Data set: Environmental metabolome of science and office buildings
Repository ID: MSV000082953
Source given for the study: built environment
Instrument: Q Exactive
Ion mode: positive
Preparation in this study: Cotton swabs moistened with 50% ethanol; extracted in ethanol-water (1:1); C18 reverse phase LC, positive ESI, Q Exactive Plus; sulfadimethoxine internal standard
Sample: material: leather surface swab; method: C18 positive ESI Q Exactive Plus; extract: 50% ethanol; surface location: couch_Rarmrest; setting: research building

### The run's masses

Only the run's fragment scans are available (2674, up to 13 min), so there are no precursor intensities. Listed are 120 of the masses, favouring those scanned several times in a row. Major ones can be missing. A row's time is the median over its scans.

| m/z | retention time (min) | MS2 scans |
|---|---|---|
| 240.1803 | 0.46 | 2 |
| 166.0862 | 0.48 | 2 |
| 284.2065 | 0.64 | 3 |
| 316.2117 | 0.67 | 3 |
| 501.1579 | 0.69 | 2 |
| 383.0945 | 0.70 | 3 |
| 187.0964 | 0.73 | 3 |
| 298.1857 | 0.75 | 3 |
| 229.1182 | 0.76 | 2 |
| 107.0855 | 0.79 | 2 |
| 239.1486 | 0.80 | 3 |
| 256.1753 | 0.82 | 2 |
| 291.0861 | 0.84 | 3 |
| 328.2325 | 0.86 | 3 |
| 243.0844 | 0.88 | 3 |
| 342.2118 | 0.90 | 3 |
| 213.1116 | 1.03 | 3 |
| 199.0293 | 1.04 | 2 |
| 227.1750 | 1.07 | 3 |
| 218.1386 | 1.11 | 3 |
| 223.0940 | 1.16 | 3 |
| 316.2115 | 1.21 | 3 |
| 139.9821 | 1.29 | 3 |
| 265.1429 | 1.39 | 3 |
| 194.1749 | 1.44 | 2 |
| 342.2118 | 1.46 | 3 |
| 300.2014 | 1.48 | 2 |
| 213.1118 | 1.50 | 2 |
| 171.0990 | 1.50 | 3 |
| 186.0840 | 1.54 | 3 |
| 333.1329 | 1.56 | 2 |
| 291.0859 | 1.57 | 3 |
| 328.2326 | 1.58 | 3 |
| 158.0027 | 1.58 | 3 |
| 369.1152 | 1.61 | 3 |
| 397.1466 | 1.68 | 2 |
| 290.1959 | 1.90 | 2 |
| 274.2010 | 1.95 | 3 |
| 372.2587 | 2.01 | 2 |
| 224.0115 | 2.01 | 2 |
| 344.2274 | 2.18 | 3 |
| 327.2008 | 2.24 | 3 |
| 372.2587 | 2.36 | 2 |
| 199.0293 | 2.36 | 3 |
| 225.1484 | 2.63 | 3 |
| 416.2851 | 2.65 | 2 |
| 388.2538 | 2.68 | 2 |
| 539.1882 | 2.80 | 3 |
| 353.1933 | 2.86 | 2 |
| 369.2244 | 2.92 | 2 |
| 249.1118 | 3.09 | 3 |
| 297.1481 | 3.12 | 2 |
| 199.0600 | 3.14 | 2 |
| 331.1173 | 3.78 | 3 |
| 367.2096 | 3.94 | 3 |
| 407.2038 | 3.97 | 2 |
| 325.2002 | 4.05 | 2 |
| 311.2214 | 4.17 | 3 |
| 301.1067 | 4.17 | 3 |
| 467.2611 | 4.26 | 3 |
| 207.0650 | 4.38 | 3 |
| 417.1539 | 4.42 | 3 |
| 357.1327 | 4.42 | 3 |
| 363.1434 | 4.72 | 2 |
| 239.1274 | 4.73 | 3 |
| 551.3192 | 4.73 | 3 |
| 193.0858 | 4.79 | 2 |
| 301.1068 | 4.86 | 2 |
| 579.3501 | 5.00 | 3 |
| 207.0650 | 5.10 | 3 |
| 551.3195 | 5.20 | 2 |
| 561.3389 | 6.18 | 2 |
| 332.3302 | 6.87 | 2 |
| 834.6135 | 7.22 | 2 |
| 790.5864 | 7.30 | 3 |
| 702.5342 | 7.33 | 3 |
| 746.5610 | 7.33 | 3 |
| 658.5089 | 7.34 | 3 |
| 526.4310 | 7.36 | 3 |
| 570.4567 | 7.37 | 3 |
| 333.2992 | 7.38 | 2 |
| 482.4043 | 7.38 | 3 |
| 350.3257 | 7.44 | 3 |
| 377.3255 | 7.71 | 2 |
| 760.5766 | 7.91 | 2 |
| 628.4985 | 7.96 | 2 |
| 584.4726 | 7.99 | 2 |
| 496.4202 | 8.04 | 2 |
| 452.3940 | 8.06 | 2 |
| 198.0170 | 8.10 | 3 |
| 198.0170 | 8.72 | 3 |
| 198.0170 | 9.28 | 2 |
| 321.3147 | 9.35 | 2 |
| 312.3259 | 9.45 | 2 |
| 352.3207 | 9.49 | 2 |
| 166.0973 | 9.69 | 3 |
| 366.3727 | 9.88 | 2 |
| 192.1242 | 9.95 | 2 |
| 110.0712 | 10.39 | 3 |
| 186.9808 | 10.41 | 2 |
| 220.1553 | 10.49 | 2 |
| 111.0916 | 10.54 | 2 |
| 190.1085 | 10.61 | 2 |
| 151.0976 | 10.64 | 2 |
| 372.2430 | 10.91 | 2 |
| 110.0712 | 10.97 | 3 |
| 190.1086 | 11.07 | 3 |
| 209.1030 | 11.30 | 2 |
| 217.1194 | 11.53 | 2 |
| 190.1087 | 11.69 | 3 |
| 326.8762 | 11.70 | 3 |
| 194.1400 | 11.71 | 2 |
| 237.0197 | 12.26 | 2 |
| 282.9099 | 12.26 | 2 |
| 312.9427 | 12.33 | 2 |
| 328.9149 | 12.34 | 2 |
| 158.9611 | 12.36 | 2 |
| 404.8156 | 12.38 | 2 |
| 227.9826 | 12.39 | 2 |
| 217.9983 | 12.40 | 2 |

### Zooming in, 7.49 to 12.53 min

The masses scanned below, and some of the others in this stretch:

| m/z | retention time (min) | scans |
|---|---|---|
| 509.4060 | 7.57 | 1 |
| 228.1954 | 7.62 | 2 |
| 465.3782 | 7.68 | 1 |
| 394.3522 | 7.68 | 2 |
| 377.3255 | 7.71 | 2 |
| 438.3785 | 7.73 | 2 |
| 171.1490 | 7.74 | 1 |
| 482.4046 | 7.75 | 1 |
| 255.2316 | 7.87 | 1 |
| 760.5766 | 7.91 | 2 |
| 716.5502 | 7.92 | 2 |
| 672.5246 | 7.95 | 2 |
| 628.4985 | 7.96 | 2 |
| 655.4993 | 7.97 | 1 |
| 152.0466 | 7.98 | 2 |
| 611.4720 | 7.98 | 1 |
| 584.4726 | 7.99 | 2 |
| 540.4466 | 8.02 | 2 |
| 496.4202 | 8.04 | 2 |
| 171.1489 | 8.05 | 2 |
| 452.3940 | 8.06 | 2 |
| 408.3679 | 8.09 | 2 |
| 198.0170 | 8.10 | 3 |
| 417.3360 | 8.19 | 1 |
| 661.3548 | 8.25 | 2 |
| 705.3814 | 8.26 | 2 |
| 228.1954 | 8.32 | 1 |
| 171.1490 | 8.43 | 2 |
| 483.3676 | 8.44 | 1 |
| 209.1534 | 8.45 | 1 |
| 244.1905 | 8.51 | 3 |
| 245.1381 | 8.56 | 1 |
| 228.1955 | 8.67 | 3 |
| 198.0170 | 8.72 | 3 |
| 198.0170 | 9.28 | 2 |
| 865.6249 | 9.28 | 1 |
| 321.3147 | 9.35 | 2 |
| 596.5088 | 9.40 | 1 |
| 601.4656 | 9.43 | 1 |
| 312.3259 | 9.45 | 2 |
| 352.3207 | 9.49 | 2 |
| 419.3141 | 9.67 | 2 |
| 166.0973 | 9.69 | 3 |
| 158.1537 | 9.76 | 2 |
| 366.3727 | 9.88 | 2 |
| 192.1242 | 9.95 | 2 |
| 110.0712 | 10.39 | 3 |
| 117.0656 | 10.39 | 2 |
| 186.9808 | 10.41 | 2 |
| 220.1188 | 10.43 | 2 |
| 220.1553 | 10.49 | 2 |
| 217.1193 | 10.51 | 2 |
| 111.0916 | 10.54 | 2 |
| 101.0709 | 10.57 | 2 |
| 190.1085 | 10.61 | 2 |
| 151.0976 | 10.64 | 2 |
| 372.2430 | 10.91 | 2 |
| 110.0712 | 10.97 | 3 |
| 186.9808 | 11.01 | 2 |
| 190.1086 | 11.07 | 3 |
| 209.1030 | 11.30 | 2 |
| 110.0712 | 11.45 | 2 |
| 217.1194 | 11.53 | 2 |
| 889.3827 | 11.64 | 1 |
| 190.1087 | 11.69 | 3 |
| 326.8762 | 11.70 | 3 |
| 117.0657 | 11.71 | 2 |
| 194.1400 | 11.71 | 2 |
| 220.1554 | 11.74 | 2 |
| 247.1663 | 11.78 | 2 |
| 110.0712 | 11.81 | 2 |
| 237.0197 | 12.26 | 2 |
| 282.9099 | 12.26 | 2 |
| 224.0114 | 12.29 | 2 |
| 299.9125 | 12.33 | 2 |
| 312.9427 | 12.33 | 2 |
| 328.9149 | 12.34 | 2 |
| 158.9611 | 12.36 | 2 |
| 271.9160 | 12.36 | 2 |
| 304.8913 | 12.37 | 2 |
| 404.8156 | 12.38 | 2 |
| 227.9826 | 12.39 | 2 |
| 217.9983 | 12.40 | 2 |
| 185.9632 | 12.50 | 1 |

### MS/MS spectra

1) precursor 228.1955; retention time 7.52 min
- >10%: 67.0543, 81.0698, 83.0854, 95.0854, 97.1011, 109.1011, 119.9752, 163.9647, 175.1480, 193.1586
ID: Composition C13H26NO2+; not identified further.
Peaks:
- 67.0543 = C5H7+ loss of C8H19NO2
- 81.0698 = C6H9+ loss of C7H17NO2
- 83.0854 = C6H11+ loss of C7H15NO2
- 95.0854 = C7H11+ loss of C6H15NO2
- 97.1011 = C7H13+ loss of C6H13NO2
- 109.1011 = C8H13+ loss of C5H13NO2
- 175.1480 = C13H19+ loss of 2 H2O + NH3
- 193.1586 = C13H21O+ loss of H2O + NH3

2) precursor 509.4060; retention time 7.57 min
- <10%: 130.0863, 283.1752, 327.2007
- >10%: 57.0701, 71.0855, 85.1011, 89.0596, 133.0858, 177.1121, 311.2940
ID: Ion C27H57O8+, likely [M+H]+ of C27H56O8; structure open. Likely class: Organooxygen compounds.
Peaks:
- 57.0701 = C4H9+
- 71.0855 = C5H11+
- 85.1011 = C6H13+
- 283.1752 = C12H27O7+
- 327.2007 = C14H31O8+ loss of C13H26

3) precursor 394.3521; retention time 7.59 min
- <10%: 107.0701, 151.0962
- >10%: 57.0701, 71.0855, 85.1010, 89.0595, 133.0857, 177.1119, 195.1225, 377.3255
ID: Ion C21H48NO5+, likely [M+NH4]+ of C21H44O5; structure open.
Peaks:
- 57.0701 = C4H9+
- 71.0855 = C5H11+
- 85.1010 = C6H13+
- 107.0701 = C4H11O3+
- 151.0962 = C6H15O4+
- 195.1225 = C8H19O5+ loss of C13H29N
- 377.3255 = C21H45O5+ loss of NH3

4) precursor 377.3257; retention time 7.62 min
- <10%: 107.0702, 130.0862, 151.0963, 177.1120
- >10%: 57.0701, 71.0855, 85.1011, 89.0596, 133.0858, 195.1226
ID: Comes out with scan 3, and together they fit one molecule, C21H44O5, as [M+NH4]+ there and [M+H]+ here. [M+H]+ of C21H44O5; a weak lead is 2-[2-[2-(2-tridecoxyethoxy)ethoxy]ethoxy]ethanol, CCCCCCCCCCCCCOCCOCCOCCOCCO or something close to it.
Peaks:
- 57.0701 = C4H9+
- 71.0855 = C5H11+
- 85.1011 = C6H13+
- 107.0702 = C4H11O3+
- 151.0963 = C6H15O4+
- 195.1226 = C8H19O5+ loss of C13H26

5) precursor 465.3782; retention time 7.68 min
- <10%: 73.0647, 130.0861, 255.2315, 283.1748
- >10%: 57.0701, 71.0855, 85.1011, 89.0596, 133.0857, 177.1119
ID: Ion C25H53O7+, likely [M+H]+ of C25H52O7; structure open.
Peaks:
- 57.0701 = C4H9+
- 71.0855 = C5H11+
- 73.0647 = C4H9O+
- 85.1011 = C6H13+
- 255.2315 = C16H31O2+
- 283.1748 = C12H27O7+ loss of C13H26

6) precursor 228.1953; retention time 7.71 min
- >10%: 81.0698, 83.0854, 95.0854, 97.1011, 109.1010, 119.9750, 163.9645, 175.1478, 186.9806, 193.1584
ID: Composition C13H26NO2+; not identified further.
Peaks:
- 81.0698 = C6H9+ loss of C7H17NO2
- 83.0854 = C6H11+ loss of C7H15NO2
- 95.0854 = C7H11+ loss of C6H15NO2
- 97.1011 = C7H13+ loss of C6H13NO2
- 109.1010 = C8H13+ loss of C5H13NO2
- 175.1478 = C13H19+ loss of 2 H2O + NH3
- 193.1584 = C13H21O+ loss of H2O + NH3

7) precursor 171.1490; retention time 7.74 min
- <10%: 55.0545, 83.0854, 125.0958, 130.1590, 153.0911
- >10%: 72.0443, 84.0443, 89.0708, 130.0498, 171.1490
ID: Ion C9H19N2O+, likely [M+H]+ of C9H18N2O; structure open.
Peaks:
- 55.0545 = C4H7+ loss of C5H12N2O
- 72.0443 = C3H6NO+ loss of C6H13N
- 83.0854 = C6H11+ loss of C3H8N2O
- 84.0443 = C4H6NO+ loss of C5H13N
- 89.0708 = C3H9N2O+ loss of C6H10
- 125.0958 = C8H13O+ loss of CH6N2
- 171.1490 = precursor
Structure candidates for C9H18N2O [M+H]+, most likely first:
- 3-Cyclohexyl-1,1-dimethylurea, CN(C)C(=O)NC1CCCCC1: 0.14
- other: 0.86

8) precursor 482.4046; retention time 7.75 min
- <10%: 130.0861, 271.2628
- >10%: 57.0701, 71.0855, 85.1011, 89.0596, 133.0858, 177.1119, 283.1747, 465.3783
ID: Appears at about the same time as scan 5, and together they fit one molecule, C25H52O7, as [M+H]+ there and [M+NH4]+ here. So this ion is probably C25H56NO7+.
Peaks:
- 57.0701 = C4H9+
- 71.0855 = C5H11+
- 85.1011 = C6H13+
- 283.1747 = C12H27O7+ loss of C13H29N
- 465.3783 = C25H53O7+ loss of NH3

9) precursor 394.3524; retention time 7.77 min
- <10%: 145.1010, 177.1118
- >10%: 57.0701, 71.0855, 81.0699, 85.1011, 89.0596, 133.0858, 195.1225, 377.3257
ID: Elutes with scan 4, and the two masses fit one molecule, C21H44O5, as [M+H]+ there and [M+NH4]+ here. That would make the ion C21H48NO5+.
Peaks:
- 57.0701 = C4H9+
- 71.0855 = C5H11+
- 81.0699 = C6H9+
- 85.1011 = C6H13+
- 145.1010 = C11H13+
- 195.1225 = C8H19O5+ loss of C13H29N
- 377.3257 = C21H45O5+ loss of NH3

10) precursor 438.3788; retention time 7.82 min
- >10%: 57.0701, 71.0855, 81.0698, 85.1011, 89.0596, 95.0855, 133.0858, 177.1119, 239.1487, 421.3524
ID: Ion C23H52NO6+, likely [M+NH4]+ of C23H48O6; structure open.
Peaks:
- 57.0701 = C4H9+
- 71.0855 = C5H11+
- 81.0698 = C6H9+
- 85.1011 = C6H13+
- 95.0855 = C7H11+
- 239.1487 = C10H23O6+ loss of C13H29N
- 421.3524 = C23H49O6+ loss of NH3
Structure candidates for C23H48O6 [M+NH4]+, most likely first:
- 2-[2-[2-[2-(2-tridecoxyethoxy)ethoxy]ethoxy]ethoxy]ethanol, CCCCCCCCCCCCCOCCOCCOCCOCCOCCO: 0.49
- other: 0.51

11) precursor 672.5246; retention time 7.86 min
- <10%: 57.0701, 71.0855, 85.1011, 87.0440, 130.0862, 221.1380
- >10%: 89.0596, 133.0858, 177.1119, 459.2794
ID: Ion C34H74NO11+, likely [M+NH4]+ of C34H70O11; structure open.
Peaks:
- 57.0701 = C4H9+
- 71.0855 = C5H11+
- 87.0440 = C4H7O2+
- 89.0596 = C4H9O2+
- 133.0858 = C6H13O3+
- 177.1119 = C8H17O4+
- 459.2794 = C20H43O11+
Structure candidates for C34H70O11 [M+NH4]+, most likely first:
- CCCCCCCCCCCCCCOCCOCCOCCOCCOCCOCCOCCOCCOCCOCCO: 0.28
- CCCCCCCCCCCCC(C)OCCOCCOCCOCCOCCOCCOCCOCCOCCOCCO (in silico): 0.05
- other: 0.67

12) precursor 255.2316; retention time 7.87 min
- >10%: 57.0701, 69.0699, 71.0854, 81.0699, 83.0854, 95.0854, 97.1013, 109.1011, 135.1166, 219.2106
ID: Composition C16H31O2+; not identified further.
Peaks:
- 57.0701 = C4H9+ loss of C12H22O2
- 69.0699 = C5H9+ loss of C11H22O2
- 71.0854 = C5H11+ loss of C11H20O2
- 81.0699 = C6H9+ loss of C10H22O2
- 83.0854 = C6H11+ loss of C10H20O2
- 95.0854 = C7H11+ loss of C9H20O2
- 97.1013 = C7H13+ loss of C9H18O2
- 109.1011 = C8H13+ loss of C8H18O2
- 135.1166 = C10H15+
- 219.2106 = C16H27+ loss of 2 H2O

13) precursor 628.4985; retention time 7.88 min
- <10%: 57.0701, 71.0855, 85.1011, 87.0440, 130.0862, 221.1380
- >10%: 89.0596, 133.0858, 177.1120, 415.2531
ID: Ion C32H70NO10+, likely [M+NH4]+ of C32H66O10; structure open.
Peaks:
- 57.0701 = C4H9+
- 71.0855 = C5H11+
- 85.1011 = C6H13+
- 87.0440 = C4H7O2+
- 89.0596 = C4H9O2+
- 133.0858 = C6H13O3+
- 177.1120 = C8H17O4+
- 415.2531 = C18H39O10+
Structure candidates for C32H66O10 [M+NH4]+, most likely first:
- CCCCCCCCCCCCCCOCCOCCOCCOCCOCCOCCOCCOCCOCCO: 0.50
- other: 0.50

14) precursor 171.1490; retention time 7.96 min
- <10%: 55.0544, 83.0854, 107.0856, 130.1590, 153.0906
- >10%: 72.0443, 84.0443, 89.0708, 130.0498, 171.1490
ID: Ion C9H19N2O+, likely [M+H]+ of C9H18N2O; structure open.
Peaks:
- 55.0544 = C4H7+ loss of C5H12N2O
- 72.0443 = C3H6NO+ loss of C6H13N
- 83.0854 = C6H11+ loss of C3H8N2O
- 84.0443 = C4H6NO+ loss of C5H13N
- 89.0708 = C3H9N2O+ loss of C6H10
- 171.1490 = precursor
Structure candidates for C9H18N2O [M+H]+, most likely first:
- 3-Cyclohexyl-1,1-dimethylurea, CN(C)C(=O)NC1CCCCC1: 0.14
- other: 0.86

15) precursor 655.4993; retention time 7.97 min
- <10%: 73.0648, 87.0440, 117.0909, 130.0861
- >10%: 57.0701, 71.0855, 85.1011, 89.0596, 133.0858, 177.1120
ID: Comes out with scan 11, and the two masses fit one molecule, C34H70O11, as [M+NH4]+ there and [M+H]+ here. [M+H]+ of C34H70O11; a weak lead is CCCCCCCCCCCCCCOCCOCCOCCOCCOCCOCCOCCOCCOCCOCCO or something close to it.
Peaks:
- 57.0701 = C4H9+
- 71.0855 = C5H11+
- 73.0648 = C4H9O+
- 85.1011 = C6H13+
- 87.0440 = C4H7O2+
- 89.0596 = C4H9O2+
- 117.0909 = C6H13O2+
- 133.0858 = C6H13O3+
- 177.1120 = C8H17O4+

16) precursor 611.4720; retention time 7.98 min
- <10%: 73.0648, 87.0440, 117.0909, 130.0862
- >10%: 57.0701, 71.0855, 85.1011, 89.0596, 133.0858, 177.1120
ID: Elutes with scan 13, and together they fit one molecule, C32H66O10, as [M+NH4]+ there and [M+H]+ here. [M+H]+ of C32H66O10; a weak lead is CCCCCCCCCCCCCCOCCOCCOCCOCCOCCOCCOCCOCCOCCO or something close to it. Likely class: Organooxygen compounds.
Peaks:
- 57.0701 = C4H9+
- 71.0855 = C5H11+
- 73.0648 = C4H9O+
- 85.1011 = C6H13+
- 87.0440 = C4H7O2+
- 89.0596 = C4H9O2+
- 117.0909 = C6H13O2+
- 133.0858 = C6H13O3+
- 177.1120 = C8H17O4+

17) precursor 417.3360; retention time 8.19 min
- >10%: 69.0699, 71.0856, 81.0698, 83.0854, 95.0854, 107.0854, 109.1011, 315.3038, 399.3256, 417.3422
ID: Level 3: related to the [M+H-H2O]+ ion of 22R-hydroxycholesterol (LMST01010086), CC(C)CCC(O)C(C)C1CCC2C3CC=C4CC(O)CCC4(C)C3CCC12C, with +O2 (+31.9898 Da). (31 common, 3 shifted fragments) That gives C27H45O3+. Treat the relationship as a lead only.
Peaks:
- 69.0699 = C5H9+
- 71.0856 = C5H11+
- 81.0698 = C6H9+
- 83.0854 = C6H11+
- 95.0854 = C7H11+
- 107.0854 = C8H11+
- 109.1011 = C8H13+
- 399.3256 = C27H43O2+ loss of H2O

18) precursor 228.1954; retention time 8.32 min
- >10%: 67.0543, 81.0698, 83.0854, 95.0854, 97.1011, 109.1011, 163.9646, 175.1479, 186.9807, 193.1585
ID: Composition C13H26NO2+; not identified further.
Peaks:
- 67.0543 = C5H7+ loss of C8H19NO2
- 81.0698 = C6H9+ loss of C7H17NO2
- 83.0854 = C6H11+ loss of C7H15NO2
- 95.0854 = C7H11+ loss of C6H15NO2
- 97.1011 = C7H13+ loss of C6H13NO2
- 109.1011 = C8H13+ loss of C5H13NO2
- 175.1479 = C13H19+ loss of 2 H2O + NH3
- 193.1585 = C13H21O+ loss of H2O + NH3

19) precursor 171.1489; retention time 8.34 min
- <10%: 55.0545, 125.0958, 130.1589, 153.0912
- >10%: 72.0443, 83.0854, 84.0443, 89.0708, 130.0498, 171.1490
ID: Ion C9H19N2O+, likely [M+H]+ of C9H18N2O; structure open.
Peaks:
- 55.0545 = C4H7+ loss of C5H12N2O
- 72.0443 = C3H6NO+ loss of C6H13N
- 83.0854 = C6H11+ loss of C3H8N2O
- 84.0443 = C4H6NO+ loss of C5H13N
- 89.0708 = C3H9N2O+ loss of C6H10
- 171.1490 = precursor
Structure candidates for C9H18N2O [M+H]+, most likely first:
- 3-Cyclohexyl-1,1-dimethylurea, CN(C)C(=O)NC1CCCCC1: 0.14
- other: 0.86

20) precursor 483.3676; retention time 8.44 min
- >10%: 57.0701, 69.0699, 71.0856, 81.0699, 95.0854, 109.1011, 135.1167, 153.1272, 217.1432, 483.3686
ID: Ion formula probably C28H51O6+.
Peaks:
- 57.0701 = C4H9+
- 69.0699 = C5H9+
- 71.0856 = C5H11+
- 81.0699 = C6H9+
- 95.0854 = C7H11+
- 109.1011 = C8H13+
- 135.1167 = C10H15+
- 153.1272 = C10H17O+
- 217.1432 = C11H21O4+
- 483.3686 = precursor

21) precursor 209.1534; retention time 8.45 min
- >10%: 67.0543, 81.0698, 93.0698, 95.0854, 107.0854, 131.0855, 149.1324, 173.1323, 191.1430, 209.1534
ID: Composition C13H21O2+; not identified further.
Peaks:
- 67.0543 = C5H7+ loss of C8H14O2
- 81.0698 = C6H9+ loss of C7H12O2
- 93.0698 = C7H9+ loss of C6H12O2
- 95.0854 = C7H11+ loss of C6H10O2
- 107.0854 = C8H11+ loss of C5H10O2
- 131.0855 = C10H11+
- 149.1324 = C11H17+ loss of C2H4O2
- 173.1323 = C13H17+ loss of 2 H2O
- 191.1430 = C13H19O+ loss of H2O
- 209.1534 = precursor

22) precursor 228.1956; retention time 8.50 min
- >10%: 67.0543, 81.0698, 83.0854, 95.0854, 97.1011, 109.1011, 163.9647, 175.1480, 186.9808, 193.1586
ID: Composition C13H26NO2+; not identified further.
Peaks:
- 67.0543 = C5H7+ loss of C8H19NO2
- 81.0698 = C6H9+ loss of C7H17NO2
- 83.0854 = C6H11+ loss of C7H15NO2
- 95.0854 = C7H11+ loss of C6H15NO2
- 97.1011 = C7H13+ loss of C6H13NO2
- 109.1011 = C8H13+ loss of C5H13NO2
- 175.1480 = C13H19+ loss of 2 H2O + NH3
- 193.1586 = C13H21O+ loss of H2O + NH3

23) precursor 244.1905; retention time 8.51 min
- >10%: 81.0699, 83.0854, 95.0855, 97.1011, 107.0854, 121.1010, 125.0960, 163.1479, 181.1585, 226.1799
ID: Composition C13H26NO3+; not identified further.
Peaks:
- 81.0699 = C6H9+ loss of C7H17NO3
- 83.0854 = C6H11+ loss of C7H15NO3
- 95.0855 = C7H11+ loss of C6H15NO3
- 97.1011 = C7H13+ loss of C6H13NO3
- 107.0854 = C8H11+
- 121.1010 = C9H13+
- 125.0960 = C8H13O+ loss of C5H13NO2
- 163.1479 = C12H19+
- 181.1585 = C12H21O+ loss of CH5NO2
- 226.1799 = C13H24NO2+ loss of H2O

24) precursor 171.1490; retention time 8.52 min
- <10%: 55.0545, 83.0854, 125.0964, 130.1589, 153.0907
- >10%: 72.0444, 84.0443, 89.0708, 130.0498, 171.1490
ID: Ion C9H19N2O+, likely [M+H]+ of C9H18N2O; structure open.
Peaks:
- 55.0545 = C4H7+ loss of C5H12N2O
- 72.0444 = C3H6NO+ loss of C6H13N
- 83.0854 = C6H11+ loss of C3H8N2O
- 84.0443 = C4H6NO+ loss of C5H13N
- 89.0708 = C3H9N2O+ loss of C6H10
- 171.1490 = precursor
Structure candidates for C9H18N2O [M+H]+, most likely first:
- 3-Cyclohexyl-1,1-dimethylurea, CN(C)C(=O)NC1CCCCC1: 0.14
- other: 0.86

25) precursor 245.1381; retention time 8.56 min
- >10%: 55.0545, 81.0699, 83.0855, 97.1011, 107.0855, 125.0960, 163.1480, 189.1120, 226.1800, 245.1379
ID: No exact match. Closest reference: Diethyl 2-methyl-3-oxosuccinate, CCOC(=O)C(=O)C(C)C(=O)OCC ([M+H]+ 203.0914), shifted by +42.0470 (+C3H6). (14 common, 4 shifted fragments) So [M+H]+ of C12H20O5. The formula is firmer than the structure.
Peaks:
- 55.0545 = C4H7+ loss of C8H14O5
- 81.0699 = C6H9+ loss of C6H12O5
- 83.0855 = C6H11+ loss of C6H10O5
- 97.1011 = C7H13+ loss of C5H8O5
- 107.0855 = C8H11+ loss of C4H10O5
- 125.0960 = C8H13O+ loss of C4H8O4
- 189.1120 = C9H17O4+ loss of C3H4O
- 245.1379 = precursor

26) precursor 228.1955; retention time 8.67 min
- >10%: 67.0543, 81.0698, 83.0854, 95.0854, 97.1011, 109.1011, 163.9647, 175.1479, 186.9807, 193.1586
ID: Composition C13H26NO2+; not identified further.
Peaks:
- 67.0543 = C5H7+ loss of C8H19NO2
- 81.0698 = C6H9+ loss of C7H17NO2
- 83.0854 = C6H11+ loss of C7H15NO2
- 95.0854 = C7H11+ loss of C6H15NO2
- 97.1011 = C7H13+ loss of C6H13NO2
- 109.1011 = C8H13+ loss of C5H13NO2
- 175.1479 = C13H19+ loss of 2 H2O + NH3
- 193.1586 = C13H21O+ loss of H2O + NH3

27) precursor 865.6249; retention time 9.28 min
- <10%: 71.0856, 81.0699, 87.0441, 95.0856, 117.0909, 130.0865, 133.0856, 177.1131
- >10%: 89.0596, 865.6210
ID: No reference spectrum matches. No confident formula. By mass alone: 133.0856 C6H13O3+, 130.0865 C6H12NO2+, 117.0909 C6H13O2+, 95.0856 C7H11+, 89.0596 C4H9O2+, 87.0441 C4H7O2+, 81.0699 C6H9+, 71.0856 C5H11+. Possible markers: 133.0856 (polyethylene glycol unit), 89.0596 (polyethylene glycol unit).

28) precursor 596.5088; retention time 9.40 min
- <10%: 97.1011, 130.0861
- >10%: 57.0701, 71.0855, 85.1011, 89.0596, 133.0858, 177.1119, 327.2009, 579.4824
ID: [M+NH4]+ of C32H66O8; a weak lead is CCCCCCCCCCCCCCCCCCOCCOCCOCCOCCOCCOCCOCCO or something close to it. Likely class: Organooxygen compounds.
Peaks:
- 57.0701 = C4H9+
- 71.0855 = C5H11+
- 85.1011 = C6H13+
- 97.1011 = C7H13+
- 327.2009 = C14H31O8+
- 579.4824 = C32H67O8+ loss of NH3

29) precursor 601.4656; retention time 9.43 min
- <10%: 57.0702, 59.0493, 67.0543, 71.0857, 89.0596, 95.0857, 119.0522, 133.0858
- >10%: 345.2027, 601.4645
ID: Comes out with scan 28, and together they fit one molecule, C32H66O8, as [M+NH4]+ there and [M+Na]+ here. That would make the ion C32H66NaO8+.
Peaks:
- 57.0702 = C4H9+
- 59.0493 = C3H7O+
- 67.0543 = C5H7+
- 71.0857 = C5H11+
- 95.0857 = C7H11+
- 601.4645 = precursor

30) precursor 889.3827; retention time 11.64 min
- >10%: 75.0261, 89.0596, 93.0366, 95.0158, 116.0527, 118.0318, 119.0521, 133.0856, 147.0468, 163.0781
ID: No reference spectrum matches. No confident formula. By mass alone: 133.0856 C6H13O3+, 89.0596 C4H9O2+. Possible markers: 133.0856 (polyethylene glycol unit), 89.0596 (polyethylene glycol unit).

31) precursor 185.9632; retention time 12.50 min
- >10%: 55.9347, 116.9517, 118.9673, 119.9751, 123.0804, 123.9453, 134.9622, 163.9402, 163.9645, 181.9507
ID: Likely inorganic or metal-containing ion.

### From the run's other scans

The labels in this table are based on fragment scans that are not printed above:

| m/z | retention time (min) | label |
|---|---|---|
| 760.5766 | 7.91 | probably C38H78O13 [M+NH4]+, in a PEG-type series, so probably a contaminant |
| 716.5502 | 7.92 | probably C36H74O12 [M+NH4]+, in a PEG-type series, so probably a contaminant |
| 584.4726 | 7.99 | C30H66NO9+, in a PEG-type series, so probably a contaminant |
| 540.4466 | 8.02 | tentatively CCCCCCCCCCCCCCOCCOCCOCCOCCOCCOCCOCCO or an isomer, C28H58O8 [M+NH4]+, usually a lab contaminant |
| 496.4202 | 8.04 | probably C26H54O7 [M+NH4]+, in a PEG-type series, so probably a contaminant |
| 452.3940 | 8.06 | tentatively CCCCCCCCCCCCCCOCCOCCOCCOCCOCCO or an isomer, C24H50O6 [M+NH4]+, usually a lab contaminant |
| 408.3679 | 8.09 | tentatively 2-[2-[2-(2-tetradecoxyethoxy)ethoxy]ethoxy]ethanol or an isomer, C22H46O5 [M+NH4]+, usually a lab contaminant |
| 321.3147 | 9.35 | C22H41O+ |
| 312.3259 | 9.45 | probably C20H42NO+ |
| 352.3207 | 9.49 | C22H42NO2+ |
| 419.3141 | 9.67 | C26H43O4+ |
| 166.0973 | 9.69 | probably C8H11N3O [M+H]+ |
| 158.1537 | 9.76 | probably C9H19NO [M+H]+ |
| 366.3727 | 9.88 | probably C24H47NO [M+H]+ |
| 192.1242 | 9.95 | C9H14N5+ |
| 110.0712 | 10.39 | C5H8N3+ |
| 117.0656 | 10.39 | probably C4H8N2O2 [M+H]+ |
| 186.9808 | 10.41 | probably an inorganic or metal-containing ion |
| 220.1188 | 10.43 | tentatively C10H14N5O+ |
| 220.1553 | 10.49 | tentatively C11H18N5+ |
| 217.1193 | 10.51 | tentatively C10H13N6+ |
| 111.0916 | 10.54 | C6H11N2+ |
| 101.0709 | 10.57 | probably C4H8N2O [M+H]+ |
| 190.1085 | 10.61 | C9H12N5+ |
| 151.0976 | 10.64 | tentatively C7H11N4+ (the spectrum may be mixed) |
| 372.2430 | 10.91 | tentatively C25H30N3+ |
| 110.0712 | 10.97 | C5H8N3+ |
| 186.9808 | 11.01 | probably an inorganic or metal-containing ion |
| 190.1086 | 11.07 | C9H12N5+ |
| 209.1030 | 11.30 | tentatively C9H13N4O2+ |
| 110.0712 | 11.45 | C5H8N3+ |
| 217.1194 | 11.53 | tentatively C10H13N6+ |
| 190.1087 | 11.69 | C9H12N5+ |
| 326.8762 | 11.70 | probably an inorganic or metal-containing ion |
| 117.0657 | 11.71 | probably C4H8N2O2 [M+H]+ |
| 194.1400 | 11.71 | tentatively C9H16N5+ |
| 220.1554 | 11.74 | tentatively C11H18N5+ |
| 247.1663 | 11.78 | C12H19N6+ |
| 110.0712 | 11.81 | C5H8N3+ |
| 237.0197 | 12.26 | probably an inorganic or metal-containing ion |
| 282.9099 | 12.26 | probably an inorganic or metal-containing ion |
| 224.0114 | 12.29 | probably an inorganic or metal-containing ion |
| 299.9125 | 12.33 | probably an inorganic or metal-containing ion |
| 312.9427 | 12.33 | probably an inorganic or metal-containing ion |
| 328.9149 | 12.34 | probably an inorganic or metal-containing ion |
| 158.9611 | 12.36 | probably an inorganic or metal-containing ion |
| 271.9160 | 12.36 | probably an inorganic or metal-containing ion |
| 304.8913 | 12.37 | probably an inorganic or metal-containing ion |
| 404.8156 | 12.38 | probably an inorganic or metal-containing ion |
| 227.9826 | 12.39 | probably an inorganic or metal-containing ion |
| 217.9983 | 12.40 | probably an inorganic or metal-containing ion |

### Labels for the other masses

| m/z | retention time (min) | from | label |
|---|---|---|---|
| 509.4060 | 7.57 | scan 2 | probably C27H56O8 [M+H]+, in a PEG-type series, so probably a contaminant |
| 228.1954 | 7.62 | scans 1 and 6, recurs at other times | C13H26NO2+ (perhaps background, or a peak's tail) |
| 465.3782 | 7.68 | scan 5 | probably C25H52O7 [M+H]+, in a PEG-type series, so probably a contaminant |
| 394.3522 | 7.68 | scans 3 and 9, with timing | probably [M+NH4]+ of the molecule that gives 377.3255 (C21H44O5), usually a lab contaminant |
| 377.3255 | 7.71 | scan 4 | tentatively 2-[2-[2-(2-tridecoxyethoxy)ethoxy]ethoxy]ethanol or an isomer, C21H44O5 [M+H]+, usually a lab contaminant |
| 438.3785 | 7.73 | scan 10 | probably C23H48O6 [M+NH4]+, in a PEG-type series, so probably a contaminant |
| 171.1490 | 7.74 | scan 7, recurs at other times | probably C9H18N2O [M+H]+ (perhaps background, or a peak's tail) |
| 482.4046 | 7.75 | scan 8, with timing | probably [M+NH4]+ of the molecule that gives 465.3782 (C25H52O7), in a PEG-type series, so probably a contaminant |
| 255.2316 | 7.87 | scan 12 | C16H31O2+ |
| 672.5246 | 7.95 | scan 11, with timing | probably [M+NH4]+ of the molecule that gives 655.4993 (C34H70O11), usually a lab contaminant |
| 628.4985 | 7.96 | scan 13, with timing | probably [M+NH4]+ of the molecule that gives 611.4720 (tentatively CCCCCCCCCCCCCCOCCOCCOCCOCCOCCOCCOCCOCCOCCO or an isomer), usually a lab contaminant |
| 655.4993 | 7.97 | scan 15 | tentatively CCCCCCCCCCCCCCOCCOCCOCCOCCOCCOCCOCCOCCOCCOCCO or an isomer, C34H70O11 [M+H]+, usually a lab contaminant |
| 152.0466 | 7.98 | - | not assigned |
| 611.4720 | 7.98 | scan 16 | tentatively CCCCCCCCCCCCCCOCCOCCOCCOCCOCCOCCOCCOCCOCCO or an isomer, C32H66O10 [M+H]+, usually a lab contaminant |
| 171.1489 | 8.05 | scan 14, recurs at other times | probably C9H18N2O [M+H]+ (perhaps background, or a peak's tail) |
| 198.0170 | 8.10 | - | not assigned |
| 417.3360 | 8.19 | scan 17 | C27H45O3+ |
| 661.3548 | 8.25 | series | likely an ethoxylated polymer, in a series 44.026 Da apart in neutral mass |
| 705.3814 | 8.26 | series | likely an ethoxylated polymer, in a series 44.026 Da apart in neutral mass |
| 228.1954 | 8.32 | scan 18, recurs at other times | C13H26NO2+ (perhaps background, or a peak's tail) |
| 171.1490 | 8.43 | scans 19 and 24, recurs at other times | probably C9H18N2O [M+H]+ (perhaps background, or a peak's tail) |
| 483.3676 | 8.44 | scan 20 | tentatively C28H51O6+ |
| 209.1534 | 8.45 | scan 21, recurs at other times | C13H21O2+ (perhaps background, or a peak's tail) |
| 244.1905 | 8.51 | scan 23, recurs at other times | C13H26NO3+ (perhaps background, or a peak's tail) |
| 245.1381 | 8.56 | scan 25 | probably C12H20O5 [M+H]+ |
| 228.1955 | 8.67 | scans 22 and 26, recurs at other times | C13H26NO2+ (perhaps background, or a peak's tail) |
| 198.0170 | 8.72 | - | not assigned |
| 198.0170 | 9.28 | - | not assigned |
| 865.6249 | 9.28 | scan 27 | not assigned |
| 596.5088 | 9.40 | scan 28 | tentatively CCCCCCCCCCCCCCCCCCOCCOCCOCCOCCOCCOCCOCCO or an isomer, C32H66O8 [M+NH4]+, usually a lab contaminant |
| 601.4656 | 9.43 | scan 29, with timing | probably [M+Na]+ of the molecule that gives 596.5088 (tentatively CCCCCCCCCCCCCCCCCCOCCOCCOCCOCCOCCOCCOCCO or an isomer), usually a lab contaminant |
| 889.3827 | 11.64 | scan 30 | not assigned |
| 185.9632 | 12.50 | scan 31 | probably an inorganic or metal-containing ion |

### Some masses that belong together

- At 7.68 min, 2 masses probably come from one molecule, C25H52O7, in a PEG-type series, so probably a contaminant: 465.3782 [M+H]+ and 482.4046 [M+NH4]+.
- At 7.71 min, 2 masses probably come from one molecule, tentatively 2-[2-[2-(2-tridecoxyethoxy)ethoxy]ethoxy]ethanol or an isomer (C21H44O5), usually a lab contaminant: 377.3255 [M+H]+ and 394.3522 [M+NH4]+.
- At 7.97 min, 2 masses probably come from one molecule, tentatively CCCCCCCCCCCCCCOCCOCCOCCOCCOCCOCCOCCOCCOCCOCCO or an isomer (C34H70O11), usually a lab contaminant: 655.4993 [M+H]+ and 672.5246 [M+NH4]+.
- At 7.98 min, 2 masses probably come from one molecule, tentatively CCCCCCCCCCCCCCOCCOCCOCCOCCOCCOCCOCCOCCOCCO or an isomer (C32H66O10), usually a lab contaminant: 611.4720 [M+H]+ and 628.4985 [M+NH4]+.
- At 9.40 min, 2 masses probably come from one molecule, tentatively CCCCCCCCCCCCCCCCCCOCCOCCOCCOCCOCCOCCOCCO or an isomer (C32H66O8), usually a lab contaminant: 596.5088 [M+NH4]+ and 601.4656 [M+Na]+.